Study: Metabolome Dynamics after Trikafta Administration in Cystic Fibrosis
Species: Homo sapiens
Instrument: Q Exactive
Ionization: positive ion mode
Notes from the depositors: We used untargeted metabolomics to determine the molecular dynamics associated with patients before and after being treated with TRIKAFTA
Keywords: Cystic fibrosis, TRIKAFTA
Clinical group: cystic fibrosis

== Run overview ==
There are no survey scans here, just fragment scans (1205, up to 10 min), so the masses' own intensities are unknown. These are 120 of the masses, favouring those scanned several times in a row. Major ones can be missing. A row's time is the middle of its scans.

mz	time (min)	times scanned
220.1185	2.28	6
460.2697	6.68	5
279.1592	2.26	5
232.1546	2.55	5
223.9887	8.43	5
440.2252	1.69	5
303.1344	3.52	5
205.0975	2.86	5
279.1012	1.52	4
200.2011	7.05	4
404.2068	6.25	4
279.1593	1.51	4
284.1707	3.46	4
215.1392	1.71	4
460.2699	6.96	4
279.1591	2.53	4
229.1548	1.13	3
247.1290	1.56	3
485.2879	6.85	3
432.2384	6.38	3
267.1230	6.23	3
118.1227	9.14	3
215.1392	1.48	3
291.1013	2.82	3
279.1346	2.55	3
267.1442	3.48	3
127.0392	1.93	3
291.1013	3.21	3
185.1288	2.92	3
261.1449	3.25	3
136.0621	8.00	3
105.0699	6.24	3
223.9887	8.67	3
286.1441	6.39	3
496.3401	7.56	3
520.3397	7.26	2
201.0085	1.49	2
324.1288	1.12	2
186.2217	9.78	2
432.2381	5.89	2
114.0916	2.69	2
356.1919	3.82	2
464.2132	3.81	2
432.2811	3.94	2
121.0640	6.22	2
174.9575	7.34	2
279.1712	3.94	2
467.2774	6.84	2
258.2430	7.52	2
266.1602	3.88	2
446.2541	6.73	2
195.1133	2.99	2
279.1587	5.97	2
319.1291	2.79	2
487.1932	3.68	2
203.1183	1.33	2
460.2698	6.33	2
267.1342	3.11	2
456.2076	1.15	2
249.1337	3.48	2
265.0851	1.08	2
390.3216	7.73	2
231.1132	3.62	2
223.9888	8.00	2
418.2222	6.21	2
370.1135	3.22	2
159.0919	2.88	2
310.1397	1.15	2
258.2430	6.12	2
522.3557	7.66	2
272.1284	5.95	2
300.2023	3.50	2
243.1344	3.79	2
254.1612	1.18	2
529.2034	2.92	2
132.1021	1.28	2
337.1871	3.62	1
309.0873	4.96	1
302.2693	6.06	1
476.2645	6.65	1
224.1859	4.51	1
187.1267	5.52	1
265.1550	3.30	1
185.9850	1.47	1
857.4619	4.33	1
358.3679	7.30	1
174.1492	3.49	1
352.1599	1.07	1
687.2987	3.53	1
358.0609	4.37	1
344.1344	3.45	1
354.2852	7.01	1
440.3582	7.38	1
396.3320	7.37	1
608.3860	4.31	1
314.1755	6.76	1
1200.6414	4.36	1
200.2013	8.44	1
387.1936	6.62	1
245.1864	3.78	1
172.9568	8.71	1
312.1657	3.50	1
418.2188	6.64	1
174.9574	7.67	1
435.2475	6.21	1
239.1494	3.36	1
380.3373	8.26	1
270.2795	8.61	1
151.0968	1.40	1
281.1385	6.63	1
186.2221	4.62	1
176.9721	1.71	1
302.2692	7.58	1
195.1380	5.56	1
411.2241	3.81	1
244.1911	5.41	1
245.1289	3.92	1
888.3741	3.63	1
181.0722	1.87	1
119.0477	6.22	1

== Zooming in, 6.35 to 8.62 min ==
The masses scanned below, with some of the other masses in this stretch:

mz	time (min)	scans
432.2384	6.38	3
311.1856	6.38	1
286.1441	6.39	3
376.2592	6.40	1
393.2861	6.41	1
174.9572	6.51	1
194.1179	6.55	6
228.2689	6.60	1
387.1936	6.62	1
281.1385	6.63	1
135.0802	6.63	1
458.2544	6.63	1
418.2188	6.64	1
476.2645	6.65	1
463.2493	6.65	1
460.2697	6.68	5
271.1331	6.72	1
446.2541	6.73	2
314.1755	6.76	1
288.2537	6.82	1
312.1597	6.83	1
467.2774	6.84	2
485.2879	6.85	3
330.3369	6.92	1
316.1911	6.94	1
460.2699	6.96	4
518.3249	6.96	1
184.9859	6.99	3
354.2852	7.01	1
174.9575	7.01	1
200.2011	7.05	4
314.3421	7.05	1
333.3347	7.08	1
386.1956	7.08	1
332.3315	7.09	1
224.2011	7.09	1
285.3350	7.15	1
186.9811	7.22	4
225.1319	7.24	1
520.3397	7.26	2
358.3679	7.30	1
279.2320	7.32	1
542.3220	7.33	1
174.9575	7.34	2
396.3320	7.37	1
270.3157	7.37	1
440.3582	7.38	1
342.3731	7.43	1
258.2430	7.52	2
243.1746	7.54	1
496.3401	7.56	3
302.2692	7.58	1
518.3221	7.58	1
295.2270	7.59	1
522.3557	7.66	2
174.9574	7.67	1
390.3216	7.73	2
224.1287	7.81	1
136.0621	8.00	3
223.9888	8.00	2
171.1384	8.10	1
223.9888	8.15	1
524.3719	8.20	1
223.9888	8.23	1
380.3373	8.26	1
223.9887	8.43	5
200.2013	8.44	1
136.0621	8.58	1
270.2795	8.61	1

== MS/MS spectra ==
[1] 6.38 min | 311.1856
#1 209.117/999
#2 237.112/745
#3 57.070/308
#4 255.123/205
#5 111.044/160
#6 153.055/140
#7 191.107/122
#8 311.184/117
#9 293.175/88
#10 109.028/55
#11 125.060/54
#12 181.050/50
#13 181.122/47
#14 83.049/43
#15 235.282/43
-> The ion is C17H27O5+.
Assigned peaks: 311.184 C17H27O5+ precursor | 293.175 C17H25O4+ loss of H2O | 255.123 C13H19O5+ loss of C4H8 | 237.112 C13H17O4+ loss of C4H10O | 209.117 C12H17O3+ loss of C5H10O2 | 191.107 C12H15O2+ loss of C5H12O3 | 181.122 C11H17O2+ loss of C6H10O3 | 181.050 C9H9O4+ loss of C8H18O | 153.055 C8H9O3+ loss of C9H18O2 | 125.060 C7H9O2+ loss of C10H18O3 | 111.044 C6H7O2+ | 109.028 C6H5O2+ | 83.049 C5H7O+ | 57.070 C4H9+

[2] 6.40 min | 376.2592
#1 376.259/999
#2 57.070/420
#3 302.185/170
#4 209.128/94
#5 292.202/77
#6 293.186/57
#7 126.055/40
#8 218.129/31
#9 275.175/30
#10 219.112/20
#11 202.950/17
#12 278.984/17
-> [M+H]+ of C21H33N3O3, probably CC(C)(C)C(=O)Nc1cc(NC(=O)C(C)(C)C)cc(NC(=O)C(C)(C)C)c1.
Assigned peaks: 376.259 C21H34N3O3+ precursor | 302.185 C17H24N3O2+ loss of C4H10O | 293.186 C16H25N2O3+ loss of C5H9N | 292.202 C16H26N3O2+ loss of C5H8O | 275.175 C16H23N2O2+ loss of C5H11NO | 219.112 C12H15N2O2+ loss of C9H19NO | 218.129 C12H16N3O+ loss of C9H18O2 | 209.128 C11H17N2O2+ loss of C10H17NO | 126.055 C6H8NO2+ | 57.070 C4H9+
Candidates for C21H33N3O3 [M+H]+, with the chance of each: CC(C)(C)C(=O)Nc1cc(NC(=O)C(C)(C)C)cc(NC(=O)C(C)(C)C)c1 (74%) | none of these (26%)

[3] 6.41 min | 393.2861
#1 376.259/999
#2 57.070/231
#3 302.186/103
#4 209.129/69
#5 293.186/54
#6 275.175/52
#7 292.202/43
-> Elutes with scan 2, and the two masses fit one molecule, C21H33N3O3, as [M+H]+ there and [M+NH4]+ here. Tentatively CC(C)(C)C(=O)Nc1cc(NC(=O)C(C)(C)C)cc(NC(=O)C(C)(C)C)c1 (C21H33N3O3, [M+NH4]+). Class: Benzene and substituted derivatives.
Assigned peaks: 376.259 C21H34N3O3+ loss of NH3 | 293.186 C16H25N2O3+ loss of C5H12N2 | 292.202 C16H26N3O2+ loss of C5H11NO | 275.175 C16H23N2O2+ loss of C5H14N2O | 209.129 C11H17N2O2+ loss of C10H20N2O | 57.070 C4H9+
Candidates for C21H33N3O3 [M+NH4]+, with the chance of each: CC(C)(C)C(=O)Nc1cc(NC(=O)C(C)(C)C)cc(NC(=O)C(C)(C)C)c1 (60%) | none of these (40%)

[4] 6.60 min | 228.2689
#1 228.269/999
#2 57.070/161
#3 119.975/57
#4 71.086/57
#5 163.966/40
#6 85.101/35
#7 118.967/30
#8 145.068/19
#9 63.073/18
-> The ion is C15H34N+.
Assigned peaks: 228.269 C15H34N+ precursor | 85.101 C6H13+ loss of C9H21N | 71.086 C5H11+ loss of C10H23N | 57.070 C4H9+ loss of C11H25N

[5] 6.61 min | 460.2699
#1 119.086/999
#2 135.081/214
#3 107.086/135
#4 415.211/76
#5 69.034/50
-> Level 4: C26H38NO6+.
Assigned peaks: 415.211 C24H31O6+ loss of C2H7N | 135.081 C9H11O+ | 119.086 C9H11+ | 107.086 C8H11+ | 69.034 C4H5O+

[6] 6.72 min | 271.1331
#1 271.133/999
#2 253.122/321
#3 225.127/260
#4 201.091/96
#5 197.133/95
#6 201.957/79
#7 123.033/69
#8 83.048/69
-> C17H19O3+; most likely C17H18O3 as [M+H]+. No structure assigned.
Assigned peaks: 271.133 C17H19O3+ precursor | 253.122 C17H17O2+ loss of H2O | 225.127 C16H17O+ loss of CH2O2 | 201.091 C13H13O2+ loss of C4H6O | 197.133 C15H17+ loss of C2H2O3
Candidates for C17H18O3 [M+H]+, with the chance of each: Neocryptotanshinone II, CC1=C(O)C(=O)c2c(ccc3c2CCCC3(C)C)C1=O (9%) | CC1=C(O)C(=O)c2ccc3c(c2C1=O)CCCC3(C)C (6%) | none of these (85%)

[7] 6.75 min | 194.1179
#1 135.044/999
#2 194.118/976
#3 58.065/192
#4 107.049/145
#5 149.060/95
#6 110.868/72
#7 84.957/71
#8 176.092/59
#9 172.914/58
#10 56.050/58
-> Tentatively (4-carboxyphenyl)methyl-trimethylazanium, C[N+](C)(C)Cc1ccc(C(=O)O)cc1 (C11H16NO2, [M]+).
Assigned peaks: 194.118 C11H16NO2+ precursor | 149.060 C9H9O2+ loss of C2H7N | 135.044 C8H7O2+ loss of C3H9N | 107.049 C7H7O+ loss of C4H9NO | 58.065 C3H8N+ loss of C8H8O2 | 56.050 C3H6N+ loss of C8H10O2
Candidates for C11H16NO2 [M]+, with the chance of each: (4-carboxyphenyl)methyl-trimethylazanium, C[N+](C)(C)Cc1ccc(C(=O)O)cc1 (56%) | (3-carboxyphenyl)methyl-trimethylazanium, C[N+](C)(C)Cc1cccc(C(=O)O)c1 (6%) | none of these (38%)

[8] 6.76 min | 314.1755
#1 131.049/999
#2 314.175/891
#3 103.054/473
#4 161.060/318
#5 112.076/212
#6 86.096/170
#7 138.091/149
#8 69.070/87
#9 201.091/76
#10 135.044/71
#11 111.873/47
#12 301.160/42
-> The ion is C19H24NO3+.
Assigned peaks: 314.175 C19H24NO3+ precursor | 201.091 C13H13O2+ loss of C6H11NO | 161.060 C10H9O2+ loss of C9H15NO | 138.091 C8H12NO+ loss of C11H12O2 | 135.044 C8H7O2+ loss of C11H17NO | 131.049 C9H7O+ loss of C10H17NO2 | 112.076 C6H10NO+ | 103.054 C8H7+ | 86.096 C5H12N+ | 69.070 C5H9+

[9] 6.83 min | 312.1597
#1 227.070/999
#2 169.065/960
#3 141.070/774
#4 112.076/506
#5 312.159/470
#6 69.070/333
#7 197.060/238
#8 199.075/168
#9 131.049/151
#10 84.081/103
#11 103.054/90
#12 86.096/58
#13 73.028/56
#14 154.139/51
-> [M+H]+ of C19H21NO3, probably Piperettine, O=C(C=CC=CC=Cc1ccc2c(c1)OCO2)N1CCCCC1. Class: Benzodioxoles.
Assigned peaks: 312.159 C19H22NO3+ precursor | 227.070 C14H11O3+ loss of C5H11N | 199.075 C13H11O2+ loss of C6H11NO | 197.060 C13H9O2+ loss of C6H13NO | 169.065 C12H9O+ loss of C7H13NO2 | 141.070 C11H9+ loss of C8H13NO3 | 131.049 C9H7O+ loss of C10H15NO2 | 112.076 C6H10NO+ | 103.054 C8H7+ | 86.096 C5H12N+ | 84.081 C5H10N+ tetrahydropyridinium (piperidine type) | 73.028 C3H5O2+ | 69.070 C5H9+
Candidates for C19H21NO3 [M+H]+, with the chance of each: Piperettine, O=C(C=CC=CC=Cc1ccc2c(c1)OCO2)N1CCCCC1 (71%) | none of these (29%)

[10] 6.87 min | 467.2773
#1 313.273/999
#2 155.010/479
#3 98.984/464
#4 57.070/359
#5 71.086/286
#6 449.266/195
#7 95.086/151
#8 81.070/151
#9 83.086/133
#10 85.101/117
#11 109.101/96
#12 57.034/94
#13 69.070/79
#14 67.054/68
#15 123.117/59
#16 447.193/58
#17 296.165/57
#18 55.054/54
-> Tentative composition C22H44O8P+.
Assigned peaks: 449.266 C22H42O7P+ loss of H2O | 313.273 C19H37O3+ loss of C3H7O5P | 155.010 C3H8O5P+ | 123.117 C9H15+ | 109.101 C8H13+ | 98.984 H4O4P+ | 95.086 C7H11+ | 85.101 C6H13+ | 83.086 C6H11+ | 81.070 C6H9+ | 71.086 C5H11+ | 69.070 C5H9+ | 67.054 C5H7+ | 57.070 C4H9+ | 57.034 C3H5O+ | 55.054 C4H7+

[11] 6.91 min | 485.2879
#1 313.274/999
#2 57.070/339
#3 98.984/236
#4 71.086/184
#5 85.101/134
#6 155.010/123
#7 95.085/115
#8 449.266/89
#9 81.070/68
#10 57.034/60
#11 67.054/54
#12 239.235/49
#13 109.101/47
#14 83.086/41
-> Tentatively the lipid LPG 16:0 (C22H45O9P, [M+H]+).
Assigned peaks: 449.266 C22H42O7P+ loss of 2 H2O | 313.274 C19H37O3+ loss of C3H9O6P | 155.010 C3H8O5P+ | 109.101 C8H13+ | 98.984 H4O4P+ | 95.085 C7H11+ | 85.101 C6H13+ | 83.086 C6H11+ | 81.070 C6H9+ | 71.086 C5H11+ | 67.054 C5H7+ | 57.070 C4H9+ | 57.034 C3H5O+

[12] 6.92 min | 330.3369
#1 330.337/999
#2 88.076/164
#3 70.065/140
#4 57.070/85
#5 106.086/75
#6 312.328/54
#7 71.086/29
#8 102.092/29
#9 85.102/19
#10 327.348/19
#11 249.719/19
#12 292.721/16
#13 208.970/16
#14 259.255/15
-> The ion is C20H44NO2+.
Assigned peaks: 330.337 C20H44NO2+ precursor | 85.102 C6H13+ | 71.086 C5H11+ | 57.070 C4H9+

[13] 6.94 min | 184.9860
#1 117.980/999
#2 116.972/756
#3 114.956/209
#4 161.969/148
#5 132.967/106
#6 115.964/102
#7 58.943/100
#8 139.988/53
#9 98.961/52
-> Likely inorganic or metal-containing ion.

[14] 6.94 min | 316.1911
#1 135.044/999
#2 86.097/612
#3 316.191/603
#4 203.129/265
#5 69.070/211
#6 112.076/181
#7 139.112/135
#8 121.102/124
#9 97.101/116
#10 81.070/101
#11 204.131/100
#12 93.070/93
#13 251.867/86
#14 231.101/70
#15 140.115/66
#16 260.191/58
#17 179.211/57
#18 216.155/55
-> Tentatively piperettine, O=C(CCCCC=Cc1ccc2c(c1)OCO2)N1CCCCC1 (C19H25NO3, [M+H]+).
Assigned peaks: 316.191 C19H26NO3+ precursor | 231.101 C14H15O3+ loss of C5H11N | 139.112 C9H15O+ loss of C10H11NO2 | 135.044 C8H7O2+ loss of C11H19NO | 121.102 C9H13+ loss of C10H13NO3 | 112.076 C6H10NO+ | 97.101 C7H13+ | 93.070 C7H9+ | 86.097 C5H12N+ | 81.070 C6H9+ | 69.070 C5H9+
Candidates for C19H25NO3 [M+H]+, with the chance of each: piperettine, O=C(CCCCC=Cc1ccc2c(c1)OCO2)N1CCCCC1 (53%) | CCC(C=CC(=O)N1CCCCC1)Cc1ccc2c(c1)OCO2 (4%) | none of these (43%)

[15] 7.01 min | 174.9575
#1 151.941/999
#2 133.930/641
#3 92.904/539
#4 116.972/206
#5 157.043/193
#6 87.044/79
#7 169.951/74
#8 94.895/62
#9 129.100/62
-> Likely inorganic or metal-containing ion.

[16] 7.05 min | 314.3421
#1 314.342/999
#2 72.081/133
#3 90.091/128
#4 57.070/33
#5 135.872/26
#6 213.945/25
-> [M]+ of C20H44NO; probably hexadecyl-(2-hydroxyethyl)-dimethylazanium, CCCCCCCCCCCCCCCC[N+](C)(C)CCO or a near isomer.
Assigned peaks: 314.342 C20H44NO+ precursor | 90.091 C4H12NO+ | 72.081 C4H10N+ | 57.070 C4H9+

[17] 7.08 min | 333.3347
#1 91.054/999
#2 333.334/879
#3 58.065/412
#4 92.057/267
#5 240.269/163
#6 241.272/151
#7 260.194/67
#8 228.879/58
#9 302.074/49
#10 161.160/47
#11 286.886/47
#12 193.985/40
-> Tentative composition C23H42N+. What was isolated is the M+1 isotope of that ion.

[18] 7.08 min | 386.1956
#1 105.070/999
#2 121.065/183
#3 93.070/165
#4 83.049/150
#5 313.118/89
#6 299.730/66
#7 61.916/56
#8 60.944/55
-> C22H28NO5+; most likely C22H24O5 as [M+NH4]+. No structure assigned. A better scan would help confirm this.
Assigned peaks: 121.065 C8H9O+ | 105.070 C8H9+ | 93.070 C7H9+ | 83.049 C5H7O+

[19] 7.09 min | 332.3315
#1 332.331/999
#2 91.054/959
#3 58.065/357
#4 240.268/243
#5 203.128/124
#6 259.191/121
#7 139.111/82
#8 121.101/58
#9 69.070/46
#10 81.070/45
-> The ion is C23H42N+.
Assigned peaks: 332.331 C23H42N+ precursor | 240.268 C16H34N+ loss of C7H8 | 121.101 C9H13+ | 91.054 C7H7+ | 81.070 C6H9+ | 69.070 C5H9+ | 58.065 C3H8N+

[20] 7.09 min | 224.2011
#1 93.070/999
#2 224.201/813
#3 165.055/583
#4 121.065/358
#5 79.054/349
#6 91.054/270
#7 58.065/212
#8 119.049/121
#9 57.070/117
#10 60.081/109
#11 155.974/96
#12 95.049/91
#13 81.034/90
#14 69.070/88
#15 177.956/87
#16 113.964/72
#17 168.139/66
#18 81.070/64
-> Tentatively the lipid FA 10:2 amide of isobutylamine (C14H25NO, [M+H]+).
Assigned peaks: 224.201 C14H26NO+ precursor | 168.139 C10H18NO+ loss of C4H8 | 121.065 C8H9O+ | 95.049 C6H7O+ loss of C8H19N | 93.070 C7H9+ loss of C7H17NO | 91.054 C7H7+ | 81.070 C6H9+ loss of C8H17NO | 81.034 C5H5O+ loss of C9H21N | 79.054 C6H7+ loss of C8H19NO | 69.070 C5H9+ loss of C9H17NO | 60.081 C3H10N+ loss of C11H16O | 58.065 C3H8N+ loss of C11H18O | 57.070 C4H9+ loss of C10H17NO

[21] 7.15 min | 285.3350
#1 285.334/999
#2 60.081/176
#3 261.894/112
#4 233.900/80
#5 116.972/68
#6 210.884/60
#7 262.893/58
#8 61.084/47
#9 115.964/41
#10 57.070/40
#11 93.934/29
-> Low-mass fragments fit 60.081 C3H10N+, 57.070 C4H9+.

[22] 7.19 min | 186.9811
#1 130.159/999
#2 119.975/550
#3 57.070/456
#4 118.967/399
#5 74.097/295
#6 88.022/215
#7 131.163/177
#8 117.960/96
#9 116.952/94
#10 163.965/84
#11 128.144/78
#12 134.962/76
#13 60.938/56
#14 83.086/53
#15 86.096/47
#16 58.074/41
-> Likely inorganic or metal-containing ion. A better scan would help confirm this.

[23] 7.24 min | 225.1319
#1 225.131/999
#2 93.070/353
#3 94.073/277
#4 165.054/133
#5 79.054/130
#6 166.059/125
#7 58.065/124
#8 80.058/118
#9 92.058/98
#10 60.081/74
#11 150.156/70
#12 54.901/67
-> Neutral losses: C3H9N to 166.059. Low-mass fragments fit 93.070 C7H9+, 79.054 C6H7+, 60.081 C3H10N+, 58.065 C3H8N+.

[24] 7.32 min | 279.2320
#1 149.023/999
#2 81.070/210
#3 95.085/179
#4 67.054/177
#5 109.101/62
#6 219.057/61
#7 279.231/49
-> The ion is C18H31O2+. Some main peaks are unassigned, so the spectrum may be mixed.

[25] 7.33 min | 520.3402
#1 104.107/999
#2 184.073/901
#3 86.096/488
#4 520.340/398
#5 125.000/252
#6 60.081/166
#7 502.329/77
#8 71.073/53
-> Lipid: LPC 18:2 (C26H50NO7P, [M+H]+).
Assigned peaks: 520.340 C26H51NO7P+ precursor | 502.329 C26H49NO6P+ loss of H2O | 184.073 C5H15NO4P+ | 125.000 C2H6O4P+ | 104.107 C5H14NO+ | 86.096 C5H12N+ | 60.081 C3H10N+

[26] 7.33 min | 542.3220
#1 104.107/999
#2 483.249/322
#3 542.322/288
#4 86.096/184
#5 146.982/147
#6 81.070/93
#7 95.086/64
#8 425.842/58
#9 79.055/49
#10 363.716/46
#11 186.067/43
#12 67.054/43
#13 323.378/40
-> Comes out with scan 25, and the two masses fit one molecule, C26H50NO7P, as [M+H]+ there and [M+Na]+ here. The ion is then C26H50NNaO7P+.
Assigned peaks: 542.322 C26H50NNaO7P+ precursor | 483.249 C23H41NaO7P+ loss of C3H9N | 146.982 C2H5NaO4P+ | 104.107 C5H14NO+ | 95.086 C7H11+ | 86.096 C5H12N+ | 81.070 C6H9+ | 79.055 C6H7+ | 67.054 C5H7+

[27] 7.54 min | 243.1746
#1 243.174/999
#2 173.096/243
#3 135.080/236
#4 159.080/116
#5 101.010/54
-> The ion is C17H23O+.
Assigned peaks: 243.174 C17H23O+ precursor | 173.096 C12H13O+ loss of C5H10 | 159.080 C11H11O+ loss of C6H12 | 135.080 C9H11O+ loss of C8H12
Candidates for C17H22O [M+H]+, with the chance of each: CC1(C)CCC(C)(C)c2cc3c(cc21)CCC3=O (33%) | 4-[(E)-3,5-dimethylidenehept-1-enyl]-2-ethylphenol, C=C(C=Cc1ccc(O)c(CC)c1)CC(=C)CC (3%) | none of these (64%)

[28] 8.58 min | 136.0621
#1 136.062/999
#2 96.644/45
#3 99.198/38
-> Tentative composition C5H6N5+. A better scan would help confirm this.

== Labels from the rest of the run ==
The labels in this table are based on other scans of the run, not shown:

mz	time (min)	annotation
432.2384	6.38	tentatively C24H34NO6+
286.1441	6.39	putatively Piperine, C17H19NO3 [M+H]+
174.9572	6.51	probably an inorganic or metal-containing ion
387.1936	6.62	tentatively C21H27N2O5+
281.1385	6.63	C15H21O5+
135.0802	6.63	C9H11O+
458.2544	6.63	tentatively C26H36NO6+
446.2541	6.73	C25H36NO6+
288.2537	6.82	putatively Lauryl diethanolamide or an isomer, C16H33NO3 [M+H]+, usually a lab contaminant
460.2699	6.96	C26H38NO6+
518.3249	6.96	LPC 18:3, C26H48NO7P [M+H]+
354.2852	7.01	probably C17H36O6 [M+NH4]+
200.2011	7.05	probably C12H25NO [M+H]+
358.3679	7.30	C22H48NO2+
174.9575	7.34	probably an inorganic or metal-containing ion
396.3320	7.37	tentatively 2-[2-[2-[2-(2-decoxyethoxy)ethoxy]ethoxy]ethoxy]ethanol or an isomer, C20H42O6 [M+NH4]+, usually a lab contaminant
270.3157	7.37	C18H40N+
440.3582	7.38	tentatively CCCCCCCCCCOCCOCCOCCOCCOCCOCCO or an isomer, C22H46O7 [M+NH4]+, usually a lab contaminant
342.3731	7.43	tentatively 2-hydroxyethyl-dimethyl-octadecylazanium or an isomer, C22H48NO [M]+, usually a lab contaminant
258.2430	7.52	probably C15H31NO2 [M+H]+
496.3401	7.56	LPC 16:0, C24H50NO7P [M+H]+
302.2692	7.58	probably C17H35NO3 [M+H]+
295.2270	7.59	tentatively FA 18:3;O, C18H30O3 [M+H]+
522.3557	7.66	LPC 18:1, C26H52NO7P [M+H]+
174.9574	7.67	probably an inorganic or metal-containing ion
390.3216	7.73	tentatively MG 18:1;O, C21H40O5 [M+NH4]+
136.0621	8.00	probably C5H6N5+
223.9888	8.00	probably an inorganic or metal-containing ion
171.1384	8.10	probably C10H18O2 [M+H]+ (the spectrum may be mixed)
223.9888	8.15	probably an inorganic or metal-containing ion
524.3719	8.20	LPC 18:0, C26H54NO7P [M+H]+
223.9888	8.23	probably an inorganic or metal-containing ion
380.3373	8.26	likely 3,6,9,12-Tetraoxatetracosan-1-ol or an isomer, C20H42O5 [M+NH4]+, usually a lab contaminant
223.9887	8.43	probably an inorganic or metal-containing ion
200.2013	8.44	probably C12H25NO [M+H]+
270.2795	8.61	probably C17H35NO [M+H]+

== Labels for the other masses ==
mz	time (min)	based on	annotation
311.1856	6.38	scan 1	C17H27O5+
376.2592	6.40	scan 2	likely CC(C)(C)C(=O)Nc1cc(NC(=O)C(C)(C)C)cc(NC(=O)C(C)(C)C)c1, C21H33N3O3 [M+H]+, usually a lab contaminant
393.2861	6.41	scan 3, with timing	probably [M+NH4]+ of the molecule that gives 376.2592 (C21H33N3O3), usually a lab contaminant
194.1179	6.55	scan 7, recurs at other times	tentatively (4-carboxyphenyl)methyl-trimethylazanium, C11H16NO2 [M]+, usually a lab contaminant (perhaps background, or a peak's tail)
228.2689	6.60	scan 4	C15H34N+
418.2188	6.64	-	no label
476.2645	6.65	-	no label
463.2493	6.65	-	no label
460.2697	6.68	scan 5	C26H38NO6+
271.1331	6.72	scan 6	probably C17H18O3 [M+H]+
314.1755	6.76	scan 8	C19H24NO3+
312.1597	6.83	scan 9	likely Piperettine, C19H21NO3 [M+H]+
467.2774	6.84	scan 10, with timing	probably [M+H-H2O]+ of the molecule that gives 485.2879 (tentatively LPG 16:0)
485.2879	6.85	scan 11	tentatively LPG 16:0, C22H45O9P [M+H]+
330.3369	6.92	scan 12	C20H44NO2+
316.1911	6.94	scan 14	tentatively piperettine, C19H25NO3 [M+H]+
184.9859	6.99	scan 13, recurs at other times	probably an inorganic or metal-containing ion (perhaps background, or a peak's tail)
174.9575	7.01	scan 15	probably an inorganic or metal-containing ion
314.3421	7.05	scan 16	likely hexadecyl-(2-hydroxyethyl)-dimethylazanium or an isomer, C20H44NO [M]+, usually a lab contaminant
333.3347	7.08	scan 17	perhaps an isotope peak of C23H42N+
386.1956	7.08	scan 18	probably C22H24O5 [M+NH4]+
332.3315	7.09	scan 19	C23H42N+
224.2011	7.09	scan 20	tentatively FA 10:2 amide of isobutylamine, C14H25NO [M+H]+
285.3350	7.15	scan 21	no label
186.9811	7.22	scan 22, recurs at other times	probably an inorganic or metal-containing ion (perhaps background, or a peak's tail)
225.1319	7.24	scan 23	no label
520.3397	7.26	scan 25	LPC 18:2, C26H50NO7P [M+H]+
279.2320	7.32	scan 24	probably C18H31O2+ (the spectrum may be mixed)
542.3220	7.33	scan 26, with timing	probably [M+Na]+ of the molecule that gives 520.3397 (LPC 18:2)
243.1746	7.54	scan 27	C17H23O+
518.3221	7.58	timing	probably [M+Na]+ of the molecule that gives 496.3401 (LPC 16:0)
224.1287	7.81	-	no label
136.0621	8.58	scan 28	tentatively C5H6N5+

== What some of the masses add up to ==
- At 6.40 min, 2 masses probably come from one molecule, likely CC(C)(C)C(=O)Nc1cc(NC(=O)C(C)(C)C)cc(NC(=O)C(C)(C)C)c1 (C21H33N3O3), usually a lab contaminant: 376.2592 [M+H]+ and 393.2861 [M+NH4]+.
- At 6.85 min, 2 masses probably come from one molecule, tentatively LPG 16:0 (C22H45O9P): 485.2879 [M+H]+ and 467.2774 [M+H-H2O]+.
- At 7.26 min, 2 masses probably come from one molecule, LPC 18:2 (C26H50NO7P): 520.3397 [M+H]+ and 542.3220 [M+Na]+.
- At 7.56 min, 2 masses probably come from one molecule, LPC 16:0 (C24H50NO7P): 496.3401 [M+H]+ and 518.3221 [M+Na]+.